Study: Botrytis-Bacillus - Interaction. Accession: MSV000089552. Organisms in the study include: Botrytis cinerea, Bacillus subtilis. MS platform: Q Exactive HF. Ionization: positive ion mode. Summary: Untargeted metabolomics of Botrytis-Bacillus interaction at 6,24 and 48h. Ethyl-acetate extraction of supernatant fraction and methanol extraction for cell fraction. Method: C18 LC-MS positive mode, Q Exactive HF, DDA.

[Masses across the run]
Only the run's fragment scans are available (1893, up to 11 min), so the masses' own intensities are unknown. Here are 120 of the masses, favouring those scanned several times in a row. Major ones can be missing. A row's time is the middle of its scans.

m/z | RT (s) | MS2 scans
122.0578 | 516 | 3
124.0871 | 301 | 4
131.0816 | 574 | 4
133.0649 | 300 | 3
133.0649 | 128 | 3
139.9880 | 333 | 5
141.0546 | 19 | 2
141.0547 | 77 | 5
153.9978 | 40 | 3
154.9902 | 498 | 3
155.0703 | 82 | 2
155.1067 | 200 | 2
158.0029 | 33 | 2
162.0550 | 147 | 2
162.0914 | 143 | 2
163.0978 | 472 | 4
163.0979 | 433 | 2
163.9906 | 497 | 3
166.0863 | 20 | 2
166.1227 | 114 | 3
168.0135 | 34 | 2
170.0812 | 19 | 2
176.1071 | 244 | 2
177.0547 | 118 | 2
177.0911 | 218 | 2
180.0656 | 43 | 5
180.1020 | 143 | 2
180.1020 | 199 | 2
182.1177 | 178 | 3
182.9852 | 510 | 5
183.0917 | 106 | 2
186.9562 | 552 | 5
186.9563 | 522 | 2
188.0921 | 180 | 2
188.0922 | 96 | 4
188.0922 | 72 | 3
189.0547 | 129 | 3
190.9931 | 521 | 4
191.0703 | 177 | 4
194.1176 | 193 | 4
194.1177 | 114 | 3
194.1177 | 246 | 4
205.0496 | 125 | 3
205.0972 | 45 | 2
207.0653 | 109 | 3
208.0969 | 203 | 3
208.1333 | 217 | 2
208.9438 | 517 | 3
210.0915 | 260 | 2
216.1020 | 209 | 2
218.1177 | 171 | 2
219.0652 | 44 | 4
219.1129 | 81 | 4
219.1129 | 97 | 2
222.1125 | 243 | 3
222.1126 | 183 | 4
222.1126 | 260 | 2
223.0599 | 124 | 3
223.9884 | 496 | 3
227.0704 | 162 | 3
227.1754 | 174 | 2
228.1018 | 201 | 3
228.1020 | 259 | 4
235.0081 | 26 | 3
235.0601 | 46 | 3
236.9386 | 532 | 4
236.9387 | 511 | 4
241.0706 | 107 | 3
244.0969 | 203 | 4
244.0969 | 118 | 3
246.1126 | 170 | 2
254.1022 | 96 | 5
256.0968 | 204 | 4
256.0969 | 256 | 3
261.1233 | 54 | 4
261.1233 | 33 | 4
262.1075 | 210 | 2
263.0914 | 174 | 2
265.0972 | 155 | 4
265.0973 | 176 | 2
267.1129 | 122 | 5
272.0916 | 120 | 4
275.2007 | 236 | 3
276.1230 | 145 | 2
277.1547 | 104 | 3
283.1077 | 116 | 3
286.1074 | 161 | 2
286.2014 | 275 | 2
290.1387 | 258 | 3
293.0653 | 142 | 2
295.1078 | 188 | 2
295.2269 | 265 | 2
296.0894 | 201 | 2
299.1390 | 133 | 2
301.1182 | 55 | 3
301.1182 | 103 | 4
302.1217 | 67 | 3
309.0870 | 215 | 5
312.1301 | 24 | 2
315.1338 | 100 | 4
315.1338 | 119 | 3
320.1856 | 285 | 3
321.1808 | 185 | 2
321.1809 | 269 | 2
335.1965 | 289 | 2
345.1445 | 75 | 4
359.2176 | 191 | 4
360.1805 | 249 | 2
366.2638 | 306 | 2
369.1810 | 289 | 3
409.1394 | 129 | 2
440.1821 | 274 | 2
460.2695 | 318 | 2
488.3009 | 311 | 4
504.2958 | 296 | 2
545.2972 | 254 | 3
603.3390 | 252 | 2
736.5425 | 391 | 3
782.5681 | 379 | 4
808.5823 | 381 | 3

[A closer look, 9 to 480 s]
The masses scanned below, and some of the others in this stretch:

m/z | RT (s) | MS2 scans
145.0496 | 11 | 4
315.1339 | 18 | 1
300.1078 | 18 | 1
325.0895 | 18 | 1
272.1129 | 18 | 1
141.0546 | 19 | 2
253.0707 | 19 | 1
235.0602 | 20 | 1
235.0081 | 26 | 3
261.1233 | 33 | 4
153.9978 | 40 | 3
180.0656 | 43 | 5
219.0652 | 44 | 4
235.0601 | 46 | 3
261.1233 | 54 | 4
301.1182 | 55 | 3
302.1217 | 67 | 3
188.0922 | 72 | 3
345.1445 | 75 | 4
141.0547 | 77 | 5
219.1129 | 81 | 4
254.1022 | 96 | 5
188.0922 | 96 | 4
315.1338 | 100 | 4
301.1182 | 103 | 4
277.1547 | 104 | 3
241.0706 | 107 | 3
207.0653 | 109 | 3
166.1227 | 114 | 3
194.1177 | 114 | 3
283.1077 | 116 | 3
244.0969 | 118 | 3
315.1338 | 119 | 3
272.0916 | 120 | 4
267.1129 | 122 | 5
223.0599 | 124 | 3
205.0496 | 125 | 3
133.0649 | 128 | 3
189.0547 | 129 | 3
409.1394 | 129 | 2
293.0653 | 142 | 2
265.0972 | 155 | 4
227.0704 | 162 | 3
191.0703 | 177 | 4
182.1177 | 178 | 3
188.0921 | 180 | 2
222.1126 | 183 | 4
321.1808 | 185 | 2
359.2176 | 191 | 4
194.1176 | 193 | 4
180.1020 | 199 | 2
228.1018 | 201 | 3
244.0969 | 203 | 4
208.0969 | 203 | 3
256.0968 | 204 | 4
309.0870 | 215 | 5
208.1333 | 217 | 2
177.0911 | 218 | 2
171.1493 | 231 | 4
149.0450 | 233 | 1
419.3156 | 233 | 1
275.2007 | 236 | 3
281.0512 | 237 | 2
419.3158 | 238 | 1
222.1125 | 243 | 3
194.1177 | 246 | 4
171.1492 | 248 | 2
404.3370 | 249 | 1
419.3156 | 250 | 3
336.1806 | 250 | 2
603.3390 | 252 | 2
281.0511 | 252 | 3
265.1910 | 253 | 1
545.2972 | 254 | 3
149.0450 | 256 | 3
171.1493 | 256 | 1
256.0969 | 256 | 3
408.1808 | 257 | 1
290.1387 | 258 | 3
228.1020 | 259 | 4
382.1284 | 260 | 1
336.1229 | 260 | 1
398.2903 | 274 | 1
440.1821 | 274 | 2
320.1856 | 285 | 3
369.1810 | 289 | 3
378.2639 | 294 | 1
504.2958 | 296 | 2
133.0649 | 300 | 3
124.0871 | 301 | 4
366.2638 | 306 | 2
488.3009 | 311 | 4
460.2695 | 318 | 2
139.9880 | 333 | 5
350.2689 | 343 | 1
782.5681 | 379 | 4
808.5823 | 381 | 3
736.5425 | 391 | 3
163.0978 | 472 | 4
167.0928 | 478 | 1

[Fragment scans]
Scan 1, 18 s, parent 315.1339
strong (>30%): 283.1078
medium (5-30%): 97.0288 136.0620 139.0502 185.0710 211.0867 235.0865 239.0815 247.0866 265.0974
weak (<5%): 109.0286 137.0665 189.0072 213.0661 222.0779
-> Ion C17H19N2O4+, likely [M+H]+ of C17H18N2O4; structure open.
Ranked candidates for C17H18N2O4 [M+H]+: COC(CC(=O)c1nccc2c1[nH]c1ccccc12)C(O)CO (in silico) 0.18 | not listed 0.82
Peaks: 97.0288 C5H5O2+ | 139.0502 C6H7N2O2+ | 185.0710 C11H9N2O+ | 211.0867 C13H11N2O+ | 213.0661 C12H9N2O2+ | 235.0865 C15H11N2O+ | 239.0815 C14H11N2O2+ (C3H8O2 lost) | 247.0866 C16H11N2O+ | 265.0974 C16H13N2O2+ | 283.1078 C16H15N2O3+ (CH4O lost)

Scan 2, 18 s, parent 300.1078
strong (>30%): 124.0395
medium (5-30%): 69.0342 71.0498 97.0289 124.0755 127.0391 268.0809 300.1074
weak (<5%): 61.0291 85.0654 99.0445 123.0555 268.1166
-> The ion is C13H18NO7+.
Ranked candidates for C13H17NO7 [M+H]+: COC1OC(COC(=O)c2ccccn2)C(O)C(O)C1O 0.07 | COC1OC(COC(=O)c2cccnc2)C(O)C(O)C1O (in silico) 0.04 | not listed 0.89
Peaks: 69.0342 C4H5O+ | 71.0498 C4H7O+ | 97.0289 C5H5O2+ | 124.0395 C6H6NO2+ | 124.0755 C7H10NO+ | 127.0391 C6H7O3+ | 300.1074 C13H18NO7+ (precursor)

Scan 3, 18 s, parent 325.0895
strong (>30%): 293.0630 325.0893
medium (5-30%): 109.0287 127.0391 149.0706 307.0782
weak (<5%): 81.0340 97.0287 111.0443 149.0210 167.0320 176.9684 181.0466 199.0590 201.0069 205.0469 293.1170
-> Ion C13H18NaO8+, likely [M+Na]+ of C13H18O8; structure open.
Peaks: 97.0287 C5H5O2+ | 109.0287 C6H5O2+ | 127.0391 C6H7O3+ | 293.0630 C12H14NaO7+ (CH4O lost) | 325.0893 C13H18NaO8+ (precursor)

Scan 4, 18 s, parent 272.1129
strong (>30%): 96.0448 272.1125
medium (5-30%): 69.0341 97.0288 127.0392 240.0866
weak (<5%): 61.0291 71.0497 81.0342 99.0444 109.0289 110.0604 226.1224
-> The ion is C12H18NO6+.
Ranked candidates: COC1OC(C[n+]2cccc(O)c2)C(O)C(O)C1O as [M]+ (in silico) 0.12 | COC1OC(CO)C(O)C(O)C1n1ccc(=O)cc1 as [M+H]+ 0.09 | 6-(hydroxymethyl)-2-methoxy-5-pyridin-2-yloxyoxane-3,4-diol, COC1OC(CO)C(Oc2ccccn2)C(O)C1O as [M+H]+ 0.04 | not listed 0.75
Peaks: 69.0341 C4H5O+ | 71.0497 C4H7O+ | 96.0448 C5H6NO+ | 97.0288 C5H5O2+ | 127.0392 C6H7O3+ | 240.0866 C11H14NO5+ (CH4O lost) | 272.1125 C12H18NO6+ (precursor)

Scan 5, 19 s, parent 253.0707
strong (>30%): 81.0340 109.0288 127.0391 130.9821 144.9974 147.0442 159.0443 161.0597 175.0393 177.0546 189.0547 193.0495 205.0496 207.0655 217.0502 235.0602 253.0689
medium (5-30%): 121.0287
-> The ion is C12H13O6+.
Peaks: 81.0340 C5H5O+ | 109.0288 C6H5O2+ | 121.0287 C7H5O2+ | 127.0391 C6H7O3+ | 147.0442 C9H7O2+ | 159.0443 C10H7O2+ (C2H6O4 lost) | 161.0597 C10H9O2+ (C2H4O4 lost) | 175.0393 C10H7O3+ (C2H6O3 lost) | 177.0546 C10H9O3+ (C2H4O3 lost) | 189.0547 C11H9O3+ (CH2O2 + H2O lost) | 193.0495 C10H9O4+ (C2H4O2 lost) | 205.0496 C11H9O4+ (CH4O2 lost) | 207.0655 C11H11O4+ (CH2O2 lost) | 217.0502 C12H9O4+ (2 H2O lost) | 235.0602 C12H11O5+ (H2O lost) | 253.0689 C12H13O6+ (precursor)

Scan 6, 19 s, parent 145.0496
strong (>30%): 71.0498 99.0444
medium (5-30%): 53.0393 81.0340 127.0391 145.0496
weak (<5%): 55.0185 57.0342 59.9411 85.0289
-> The ion is C6H9O4+. May be an in-source fragment.
Peaks: 53.0393 C4H5+ (C2H4O4 lost) | 55.0185 C3H3O+ (C3H6O3 lost) | 57.0342 C3H5O+ (C3H4O3 lost) | 71.0498 C4H7O+ (C2H2O3 lost) | 81.0340 C5H5O+ (CH2O2 + H2O lost) | 85.0289 C4H5O2+ (C2H4O2 lost) | 99.0444 C5H7O2+ (CH2O2 lost) | 127.0391 C6H7O3+ (H2O lost) | 145.0496 C6H9O4+ (precursor)

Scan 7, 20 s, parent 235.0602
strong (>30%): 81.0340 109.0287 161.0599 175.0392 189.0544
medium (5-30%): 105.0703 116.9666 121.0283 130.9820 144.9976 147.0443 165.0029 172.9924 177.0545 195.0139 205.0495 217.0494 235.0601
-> The ion is C12H11O5+.
Peaks: 81.0340 C5H5O+ | 105.0703 C8H9+ | 109.0287 C6H5O2+ | 121.0283 C7H5O2+ | 147.0443 C9H7O2+ (C3H4O3 lost) | 161.0599 C10H9O2+ (C2H2O3 lost) | 175.0392 C10H7O3+ (C2H4O2 lost) | 177.0545 C10H9O3+ (C2H2O2 lost) | 189.0544 C11H9O3+ (CH2O2 lost) | 205.0495 C11H9O4+ (CH2O lost) | 217.0494 C12H9O4+ (H2O lost) | 235.0601 C12H11O5+ (precursor)

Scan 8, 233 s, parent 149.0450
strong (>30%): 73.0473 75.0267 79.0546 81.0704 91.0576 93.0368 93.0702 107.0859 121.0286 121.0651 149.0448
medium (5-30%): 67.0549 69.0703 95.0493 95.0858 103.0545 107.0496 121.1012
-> Tentative composition C5H9O5+. This scan alone may not settle the call. Much of the strong signal is not assigned to this ion.

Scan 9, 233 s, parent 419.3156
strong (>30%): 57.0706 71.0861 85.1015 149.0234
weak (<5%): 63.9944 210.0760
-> Ion C26H43O4+, likely [M+H]+ of C26H42O4; structure open. Likely class: Benzene and substituted derivatives.
Peaks: 57.0706 C4H9+ | 71.0861 C5H11+ | 85.1015 C6H13+ | 149.0234 C8H5O3+

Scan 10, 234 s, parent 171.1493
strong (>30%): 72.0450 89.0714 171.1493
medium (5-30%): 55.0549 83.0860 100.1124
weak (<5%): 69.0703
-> Ion C9H19N2O+, likely [M+H]+ of C9H18N2O; structure open.
Ranked candidates for C9H18N2O [M+H]+: 3-Cyclohexyl-1,1-dimethylurea, CN(C)C(=O)NC1CCCCC1 0.28 | not listed 0.72
Peaks: 55.0549 C4H7+ | 72.0450 C3H6NO+ (C6H13N lost) | 83.0860 C6H11+ (C3H8N2O lost) | 89.0714 C3H9N2O+ (C6H10 lost) | 100.1124 C6H14N+ (C3H5NO lost) | 171.1493 C9H19N2O+ (precursor)

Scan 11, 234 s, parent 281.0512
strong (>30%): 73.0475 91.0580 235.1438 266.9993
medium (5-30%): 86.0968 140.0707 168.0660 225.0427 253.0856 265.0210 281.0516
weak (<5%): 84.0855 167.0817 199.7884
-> Reads as siloxane background ion.

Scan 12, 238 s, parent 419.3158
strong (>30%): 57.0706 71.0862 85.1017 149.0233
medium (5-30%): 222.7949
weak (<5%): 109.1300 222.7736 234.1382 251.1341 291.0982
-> Ion C26H43O4+, likely [M+H]+ of C26H42O4; structure open.
Peaks: 57.0706 C4H9+ | 71.0862 C5H11+ | 85.1017 C6H13+ | 149.0233 C8H5O3+

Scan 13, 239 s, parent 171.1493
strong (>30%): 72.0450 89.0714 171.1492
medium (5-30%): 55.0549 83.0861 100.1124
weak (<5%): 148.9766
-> Ion C9H19N2O+, likely [M+H]+ of C9H18N2O; structure open.
Ranked candidates for C9H18N2O [M+H]+: 3-Cyclohexyl-1,1-dimethylurea, CN(C)C(=O)NC1CCCCC1 0.28 | not listed 0.72
Peaks: 55.0549 C4H7+ | 72.0450 C3H6NO+ (C6H13N lost) | 83.0861 C6H11+ (C3H8N2O lost) | 89.0714 C3H9N2O+ (C6H10 lost) | 100.1124 C6H14N+ (C3H5NO lost) | 171.1492 C9H19N2O+ (precursor)

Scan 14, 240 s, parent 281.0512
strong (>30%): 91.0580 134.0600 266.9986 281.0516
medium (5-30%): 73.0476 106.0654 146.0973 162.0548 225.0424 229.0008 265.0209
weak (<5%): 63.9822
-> Reads as siloxane background ion.

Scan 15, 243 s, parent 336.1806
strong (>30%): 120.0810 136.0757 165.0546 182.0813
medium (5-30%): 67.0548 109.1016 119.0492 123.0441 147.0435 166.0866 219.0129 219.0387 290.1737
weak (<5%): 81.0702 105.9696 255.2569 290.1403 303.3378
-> Level 3: related to FA 10:1 amide of tyrosine, with +O -CH2 (+1.9793 Da). (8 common, 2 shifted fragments) Ion C18H26NO5+, neutral C18H25NO5. The formula is firmer than the structure.
Peaks: 67.0548 C5H7+ | 81.0702 C6H9+ | 119.0492 C8H7O+ | 123.0441 C7H7O2+ | 136.0757 C8H10NO+ | 147.0435 C9H7O2+ | 165.0546 C9H9O3+ | 182.0813 C9H12NO3+

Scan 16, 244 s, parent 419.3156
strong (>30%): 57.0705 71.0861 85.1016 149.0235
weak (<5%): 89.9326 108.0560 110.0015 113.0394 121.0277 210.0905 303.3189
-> Ion C26H43O4+, likely [M+H]+ of C26H42O4; structure open.
Peaks: 57.0705 C4H9+ | 71.0861 C5H11+ | 85.1016 C6H13+ | 121.0277 C7H5O2+ | 149.0235 C8H5O3+

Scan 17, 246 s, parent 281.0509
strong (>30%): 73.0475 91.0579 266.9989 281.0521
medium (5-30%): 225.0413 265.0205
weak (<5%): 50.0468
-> Reads as siloxane background ion.

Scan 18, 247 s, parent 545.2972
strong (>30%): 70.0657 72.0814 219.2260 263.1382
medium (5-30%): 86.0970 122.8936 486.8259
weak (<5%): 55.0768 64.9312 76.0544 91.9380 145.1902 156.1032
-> Tentative composition C28H41N4O7+. Another ion of the same compound would help confirm this.
Peaks: 70.0657 C4H8N+ | 72.0814 C4H10N+ | 86.0970 C5H12N+ | 156.1032 C8H14NO2+

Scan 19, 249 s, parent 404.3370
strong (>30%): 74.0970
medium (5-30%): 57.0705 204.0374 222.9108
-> Tentative composition C22H46NO5+. This scan alone may not settle the call.
Peaks: 57.0705 C4H9+ | 74.0970 C4H12N+

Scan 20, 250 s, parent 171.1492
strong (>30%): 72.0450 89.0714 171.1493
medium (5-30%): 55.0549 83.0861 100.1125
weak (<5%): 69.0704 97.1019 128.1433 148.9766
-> Ion C9H19N2O+, likely [M+H]+ of C9H18N2O; structure open.
Ranked candidates for C9H18N2O [M+H]+: 3-Cyclohexyl-1,1-dimethylurea, CN(C)C(=O)NC1CCCCC1 0.28 | not listed 0.72
Peaks: 55.0549 C4H7+ | 72.0450 C3H6NO+ (C6H13N lost) | 83.0861 C6H11+ (C3H8N2O lost) | 89.0714 C3H9N2O+ (C6H10 lost) | 100.1125 C6H14N+ (C3H5NO lost) | 171.1493 C9H19N2O+ (precursor)

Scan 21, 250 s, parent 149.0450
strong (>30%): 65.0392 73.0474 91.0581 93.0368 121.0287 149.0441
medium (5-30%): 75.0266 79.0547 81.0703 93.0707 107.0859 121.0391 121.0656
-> Fragments with one fitting formula: 79.0547 C6H7+. No confident formula. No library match.

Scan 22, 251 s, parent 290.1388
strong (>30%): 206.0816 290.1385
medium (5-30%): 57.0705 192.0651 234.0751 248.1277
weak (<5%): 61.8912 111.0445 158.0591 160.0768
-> Ion C16H20NO4+, likely [M+H]+ of C16H19NO4; structure open.
Peaks: 57.0705 C4H9+ | 111.0445 C6H7O2+ | 160.0768 C10H10NO+ | 192.0651 C10H10NO3+ (C6H10O lost) | 206.0816 C11H12NO3+ (C5H8O lost) | 248.1277 C14H18NO3+ (C2H2O lost) | 290.1385 C16H20NO4+ (precursor)

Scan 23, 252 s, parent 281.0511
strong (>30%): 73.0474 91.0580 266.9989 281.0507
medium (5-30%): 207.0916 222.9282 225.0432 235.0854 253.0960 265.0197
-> Reads as siloxane background ion.

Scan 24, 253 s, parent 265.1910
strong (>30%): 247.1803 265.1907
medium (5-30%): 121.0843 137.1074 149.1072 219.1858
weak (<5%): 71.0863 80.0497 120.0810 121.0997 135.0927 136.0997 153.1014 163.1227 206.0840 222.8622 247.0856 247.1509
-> The ion is C15H25N2O2+.
Peaks: 137.1074 C8H13N2+ | 149.1072 C9H13N2+ | 219.1858 C14H23N2+ (CH2O2 lost) | 247.1803 C15H23N2O+ (H2O lost) | 265.1907 C15H25N2O2+ (precursor)

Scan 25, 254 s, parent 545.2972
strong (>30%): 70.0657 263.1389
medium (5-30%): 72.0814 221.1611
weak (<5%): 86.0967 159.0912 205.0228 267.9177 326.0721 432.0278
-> Tentative composition C28H41N4O7+.
Peaks: 70.0657 C4H8N+ | 72.0814 C4H10N+ | 221.1611 C8H21N4O3+ | 263.1389 C14H19N2O3+

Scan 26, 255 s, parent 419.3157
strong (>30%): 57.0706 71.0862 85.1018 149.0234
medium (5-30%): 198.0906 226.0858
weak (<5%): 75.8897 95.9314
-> Ion C26H43O4+, likely [M+H]+ of C26H42O4; structure open.
Peaks: 57.0706 C4H9+ | 71.0862 C5H11+ | 85.1018 C6H13+ | 149.0234 C8H5O3+

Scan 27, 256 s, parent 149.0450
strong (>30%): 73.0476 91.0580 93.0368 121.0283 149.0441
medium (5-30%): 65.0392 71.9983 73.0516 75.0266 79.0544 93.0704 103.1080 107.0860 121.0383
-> Fragments with one fitting formula: 79.0544 C6H7+. No confident formula. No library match.

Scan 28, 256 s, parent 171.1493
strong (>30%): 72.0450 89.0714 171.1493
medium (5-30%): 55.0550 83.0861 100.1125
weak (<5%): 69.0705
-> Ion C9H19N2O+, likely [M+H]+ of C9H18N2O; structure open.
Ranked candidates for C9H18N2O [M+H]+: 3-Cyclohexyl-1,1-dimethylurea, CN(C)C(=O)NC1CCCCC1 0.28 | not listed 0.72
Peaks: 55.0550 C4H7+ | 72.0450 C3H6NO+ (C6H13N lost) | 83.0861 C6H11+ (C3H8N2O lost) | 89.0714 C3H9N2O+ (C6H10 lost) | 100.1125 C6H14N+ (C3H5NO lost) | 171.1493 C9H19N2O+ (precursor)

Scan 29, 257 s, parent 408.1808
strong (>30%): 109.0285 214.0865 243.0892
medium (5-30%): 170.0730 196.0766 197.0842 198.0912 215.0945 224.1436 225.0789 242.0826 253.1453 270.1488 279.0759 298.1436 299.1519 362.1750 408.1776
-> Ion C24H26NO5+, likely [M+H]+ of C24H25NO5; structure open.
Peaks: 109.0285 C6H5O2+ | 196.0766 C13H10NO+ | 198.0912 C13H12NO+ | 214.0865 C13H12NO2+ | 215.0945 C13H13NO2+• | 224.1436 C16H18N+ | 225.0789 C14H11NO2+• | 242.0826 C14H12NO3+ | 243.0892 C14H13NO3+• | 270.1488 C17H20NO2+ | 298.1436 C18H20NO3+ | 299.1519 C18H21NO3+• | 362.1750 C23H24NO3+ (CH2O2 lost) | 408.1776 C24H26NO5+ (precursor)

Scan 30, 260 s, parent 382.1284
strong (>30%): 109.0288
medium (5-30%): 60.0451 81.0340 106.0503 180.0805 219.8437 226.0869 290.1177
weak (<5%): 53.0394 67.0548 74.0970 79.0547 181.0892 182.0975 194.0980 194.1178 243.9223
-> The ion is C21H20NO6+. Another ion of the same compound would help confirm this.
Peaks: 53.0394 C4H5+ | 60.0451 C2H6NO+ | 81.0340 C5H5O+ | 106.0503 C3H8NO3+ | 109.0288 C6H5O2+ | 180.0805 C13H10N+ | 226.0869 C14H12NO2+ | 290.1177 C19H16NO2+ (C2H4O4 lost)

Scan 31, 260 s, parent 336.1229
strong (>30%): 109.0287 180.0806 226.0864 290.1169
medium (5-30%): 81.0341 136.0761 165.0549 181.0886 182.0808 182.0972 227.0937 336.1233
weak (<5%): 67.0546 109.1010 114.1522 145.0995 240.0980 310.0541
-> The ion is C20H18NO4+.
Peaks: 81.0341 C5H5O+ | 109.0287 C6H5O2+ | 136.0761 C8H10NO+ | 165.0549 C9H9O3+ | 180.0806 C13H10N+ | 182.0808 C9H12NO3+ | 182.0972 C13H12N+ | 226.0864 C14H12NO2+ | 227.0937 C14H13NO2+• | 336.1233 C20H18NO4+ (precursor)

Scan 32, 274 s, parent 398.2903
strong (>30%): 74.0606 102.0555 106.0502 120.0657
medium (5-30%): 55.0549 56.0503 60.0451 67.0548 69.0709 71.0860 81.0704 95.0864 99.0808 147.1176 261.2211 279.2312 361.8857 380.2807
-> Ion C22H40NO5+, likely [M+H]+ of C22H39NO5; structure open. Likely class: Carboxylic acids and derivatives.
Peaks: 55.0549 C4H7+ | 56.0503 C3H6N+ | 60.0451 C2H6NO+ | 67.0548 C5H7+ | 69.0709 C5H9+ | 71.0860 C5H11+ | 74.0606 C3H8NO+ | 81.0704 C6H9+ | 95.0864 C7H11+ | 99.0808 C6H11O+ | 102.0555 C4H8NO2+ | 106.0502 C3H8NO3+ | 120.0657 C4H10NO3+ | 147.1176 C11H15+ | 261.2211 C18H29O+ | 380.2807 C22H38NO4+ (H2O lost)

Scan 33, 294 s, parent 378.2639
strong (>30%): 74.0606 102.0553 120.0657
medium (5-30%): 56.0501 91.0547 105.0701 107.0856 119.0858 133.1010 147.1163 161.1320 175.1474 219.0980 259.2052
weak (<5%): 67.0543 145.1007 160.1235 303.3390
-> The ion is C22H36NO4+.
Peaks: 56.0501 C3H6N+ | 67.0543 C5H7+ | 74.0606 C3H8NO+ | 91.0547 C7H7+ | 102.0553 C4H8NO2+ | 105.0701 C8H9+ | 107.0856 C8H11+ | 119.0858 C9H11+ | 120.0657 C4H10NO3+ | 133.1010 C10H13+ | 145.1007 C11H13+ | 147.1163 C11H15+ | 161.1320 C12H17+ | 259.2052 C18H27O+

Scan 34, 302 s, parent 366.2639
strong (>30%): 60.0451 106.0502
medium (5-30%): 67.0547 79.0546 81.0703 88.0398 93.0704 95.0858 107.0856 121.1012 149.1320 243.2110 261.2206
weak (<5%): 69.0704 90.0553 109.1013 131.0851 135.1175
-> Ion C21H36NO4+, likely [M+H]+ of C21H35NO4; structure open.
Peaks: 60.0451 C2H6NO+ | 67.0547 C5H7+ | 79.0546 C6H7+ | 81.0703 C6H9+ | 88.0398 C3H6NO2+ | 90.0553 C3H8NO2+ | 93.0704 C7H9+ | 95.0858 C7H11+ | 106.0502 C3H8NO3+ | 107.0856 C8H11+ | 109.1013 C8H13+ | 121.1012 C9H13+ | 135.1175 C10H15+ | 149.1320 C11H17+ | 243.2110 C18H27+

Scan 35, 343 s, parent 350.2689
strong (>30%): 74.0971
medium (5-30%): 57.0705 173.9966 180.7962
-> The ion is C21H36NO3+.
Peaks: 57.0705 C4H9+ | 74.0971 C4H12N+

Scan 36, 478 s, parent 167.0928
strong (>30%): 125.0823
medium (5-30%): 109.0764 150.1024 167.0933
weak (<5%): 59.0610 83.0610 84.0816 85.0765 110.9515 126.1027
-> Ion C7H11N4O+, likely [M+H]+ of C7H10N4O; structure open. Likely class: Organonitrogen compounds.
Ranked candidates for C7H10N4O [M+H]+: CC(=O)Nc1nc(C)nc(C)n1 (in silico) 0.06 | CC(=O)Nc1nnc(C)c(C)n1 (in silico) 0.05 | N-[6-(methylamino)pyrimidin-4-yl]acetamide, CNc1cc(NC(C)=O)ncn1 0.04 | not listed 0.85
Peaks: 59.0610 C2H7N2+ | 109.0764 C6H9N2+ (CH2N2O lost) | 125.0823 C5H9N4+ (C2H2O lost) | 167.0933 C7H11N4O+ (precursor)

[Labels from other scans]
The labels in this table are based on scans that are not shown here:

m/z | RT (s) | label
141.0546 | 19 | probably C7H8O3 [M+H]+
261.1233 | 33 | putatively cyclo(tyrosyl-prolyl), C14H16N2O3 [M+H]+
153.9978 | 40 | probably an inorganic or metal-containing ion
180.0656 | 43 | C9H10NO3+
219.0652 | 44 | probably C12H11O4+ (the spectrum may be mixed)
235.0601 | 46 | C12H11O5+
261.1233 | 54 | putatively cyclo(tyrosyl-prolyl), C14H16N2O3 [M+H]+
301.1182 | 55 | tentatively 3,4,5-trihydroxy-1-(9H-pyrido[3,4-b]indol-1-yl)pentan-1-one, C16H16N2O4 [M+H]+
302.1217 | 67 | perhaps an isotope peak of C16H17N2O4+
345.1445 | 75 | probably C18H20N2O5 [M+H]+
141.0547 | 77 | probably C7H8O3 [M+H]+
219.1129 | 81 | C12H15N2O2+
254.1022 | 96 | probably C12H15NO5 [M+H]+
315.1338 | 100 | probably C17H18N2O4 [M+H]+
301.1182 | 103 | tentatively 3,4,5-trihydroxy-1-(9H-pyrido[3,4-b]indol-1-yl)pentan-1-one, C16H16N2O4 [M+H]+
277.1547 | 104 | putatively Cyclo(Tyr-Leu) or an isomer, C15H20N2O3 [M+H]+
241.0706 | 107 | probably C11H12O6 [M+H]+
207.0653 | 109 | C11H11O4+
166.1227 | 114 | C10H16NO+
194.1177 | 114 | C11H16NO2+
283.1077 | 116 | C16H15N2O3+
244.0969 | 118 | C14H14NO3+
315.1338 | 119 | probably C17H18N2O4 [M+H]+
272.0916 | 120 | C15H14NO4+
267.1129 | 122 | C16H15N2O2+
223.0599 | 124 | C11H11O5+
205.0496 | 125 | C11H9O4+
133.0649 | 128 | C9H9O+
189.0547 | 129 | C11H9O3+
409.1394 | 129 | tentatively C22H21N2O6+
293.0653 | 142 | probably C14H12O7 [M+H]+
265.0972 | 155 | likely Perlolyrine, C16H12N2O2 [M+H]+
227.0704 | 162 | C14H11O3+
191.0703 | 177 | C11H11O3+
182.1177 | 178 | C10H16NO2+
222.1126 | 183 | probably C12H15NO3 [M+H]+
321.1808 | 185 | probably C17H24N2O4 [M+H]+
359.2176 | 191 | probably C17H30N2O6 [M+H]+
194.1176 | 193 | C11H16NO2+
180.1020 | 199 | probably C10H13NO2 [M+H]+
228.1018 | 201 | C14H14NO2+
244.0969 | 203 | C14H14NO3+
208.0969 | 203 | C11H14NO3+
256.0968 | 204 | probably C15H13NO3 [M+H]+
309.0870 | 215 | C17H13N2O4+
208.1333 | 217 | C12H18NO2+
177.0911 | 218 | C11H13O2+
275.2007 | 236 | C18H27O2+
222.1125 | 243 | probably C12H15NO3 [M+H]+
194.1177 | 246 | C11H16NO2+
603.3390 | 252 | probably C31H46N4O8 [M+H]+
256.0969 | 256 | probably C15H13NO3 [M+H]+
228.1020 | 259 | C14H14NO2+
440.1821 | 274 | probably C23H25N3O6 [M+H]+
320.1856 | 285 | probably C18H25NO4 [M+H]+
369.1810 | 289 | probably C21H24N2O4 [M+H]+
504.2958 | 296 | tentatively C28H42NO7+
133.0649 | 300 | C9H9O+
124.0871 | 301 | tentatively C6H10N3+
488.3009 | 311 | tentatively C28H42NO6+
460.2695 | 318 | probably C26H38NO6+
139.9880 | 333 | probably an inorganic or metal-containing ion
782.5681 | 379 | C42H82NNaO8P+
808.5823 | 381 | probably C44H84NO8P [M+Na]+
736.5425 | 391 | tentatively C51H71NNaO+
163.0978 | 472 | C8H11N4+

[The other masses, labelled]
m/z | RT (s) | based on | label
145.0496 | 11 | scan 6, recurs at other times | C6H9O4+ (perhaps background, or a peak's tail)
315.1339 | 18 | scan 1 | probably C17H18N2O4 [M+H]+
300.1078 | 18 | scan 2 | C13H18NO7+
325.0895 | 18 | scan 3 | probably C13H18O8 [M+Na]+
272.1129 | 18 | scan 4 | C12H18NO6+
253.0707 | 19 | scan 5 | C12H13O6+
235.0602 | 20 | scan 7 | C12H11O5+
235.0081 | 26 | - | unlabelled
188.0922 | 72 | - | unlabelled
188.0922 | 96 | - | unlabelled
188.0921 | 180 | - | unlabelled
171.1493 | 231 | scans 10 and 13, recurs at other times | probably C9H18N2O [M+H]+ (perhaps background, or a peak's tail)
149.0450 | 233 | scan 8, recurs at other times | tentatively C5H9O5+ (the spectrum may be mixed) (perhaps background, or a peak's tail)
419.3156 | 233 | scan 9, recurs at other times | probably C26H42O4 [M+H]+ (perhaps background, or a peak's tail)
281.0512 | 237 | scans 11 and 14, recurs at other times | probably a siloxane background ion (perhaps background, or a peak's tail)
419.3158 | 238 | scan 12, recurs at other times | probably C26H42O4 [M+H]+ (perhaps background, or a peak's tail)
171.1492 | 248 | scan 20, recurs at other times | probably C9H18N2O [M+H]+ (perhaps background, or a peak's tail)
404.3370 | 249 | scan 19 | tentatively C22H46NO5+
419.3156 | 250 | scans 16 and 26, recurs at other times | probably C26H42O4 [M+H]+ (perhaps background, or a peak's tail)
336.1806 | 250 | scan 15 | C18H26NO5+
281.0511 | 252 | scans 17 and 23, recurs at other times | probably a siloxane background ion (perhaps background, or a peak's tail)
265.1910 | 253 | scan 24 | C15H25N2O2+
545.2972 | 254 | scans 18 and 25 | tentatively C28H41N4O7+
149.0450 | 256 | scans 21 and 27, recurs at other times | unlabelled (perhaps background, or a peak's tail)
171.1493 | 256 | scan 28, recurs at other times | probably C9H18N2O [M+H]+ (perhaps background, or a peak's tail)
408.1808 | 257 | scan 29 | probably C24H25NO5 [M+H]+
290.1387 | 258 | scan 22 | probably C16H19NO4 [M+H]+
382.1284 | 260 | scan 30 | probably C21H20NO6+
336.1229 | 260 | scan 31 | C20H18NO4+
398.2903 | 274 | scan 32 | probably C22H39NO5 [M+H]+
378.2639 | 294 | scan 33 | C22H36NO4+
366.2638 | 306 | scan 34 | probably C21H35NO4 [M+H]+
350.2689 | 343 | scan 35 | C21H36NO3+
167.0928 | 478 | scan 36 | probably C7H10N4O [M+H]+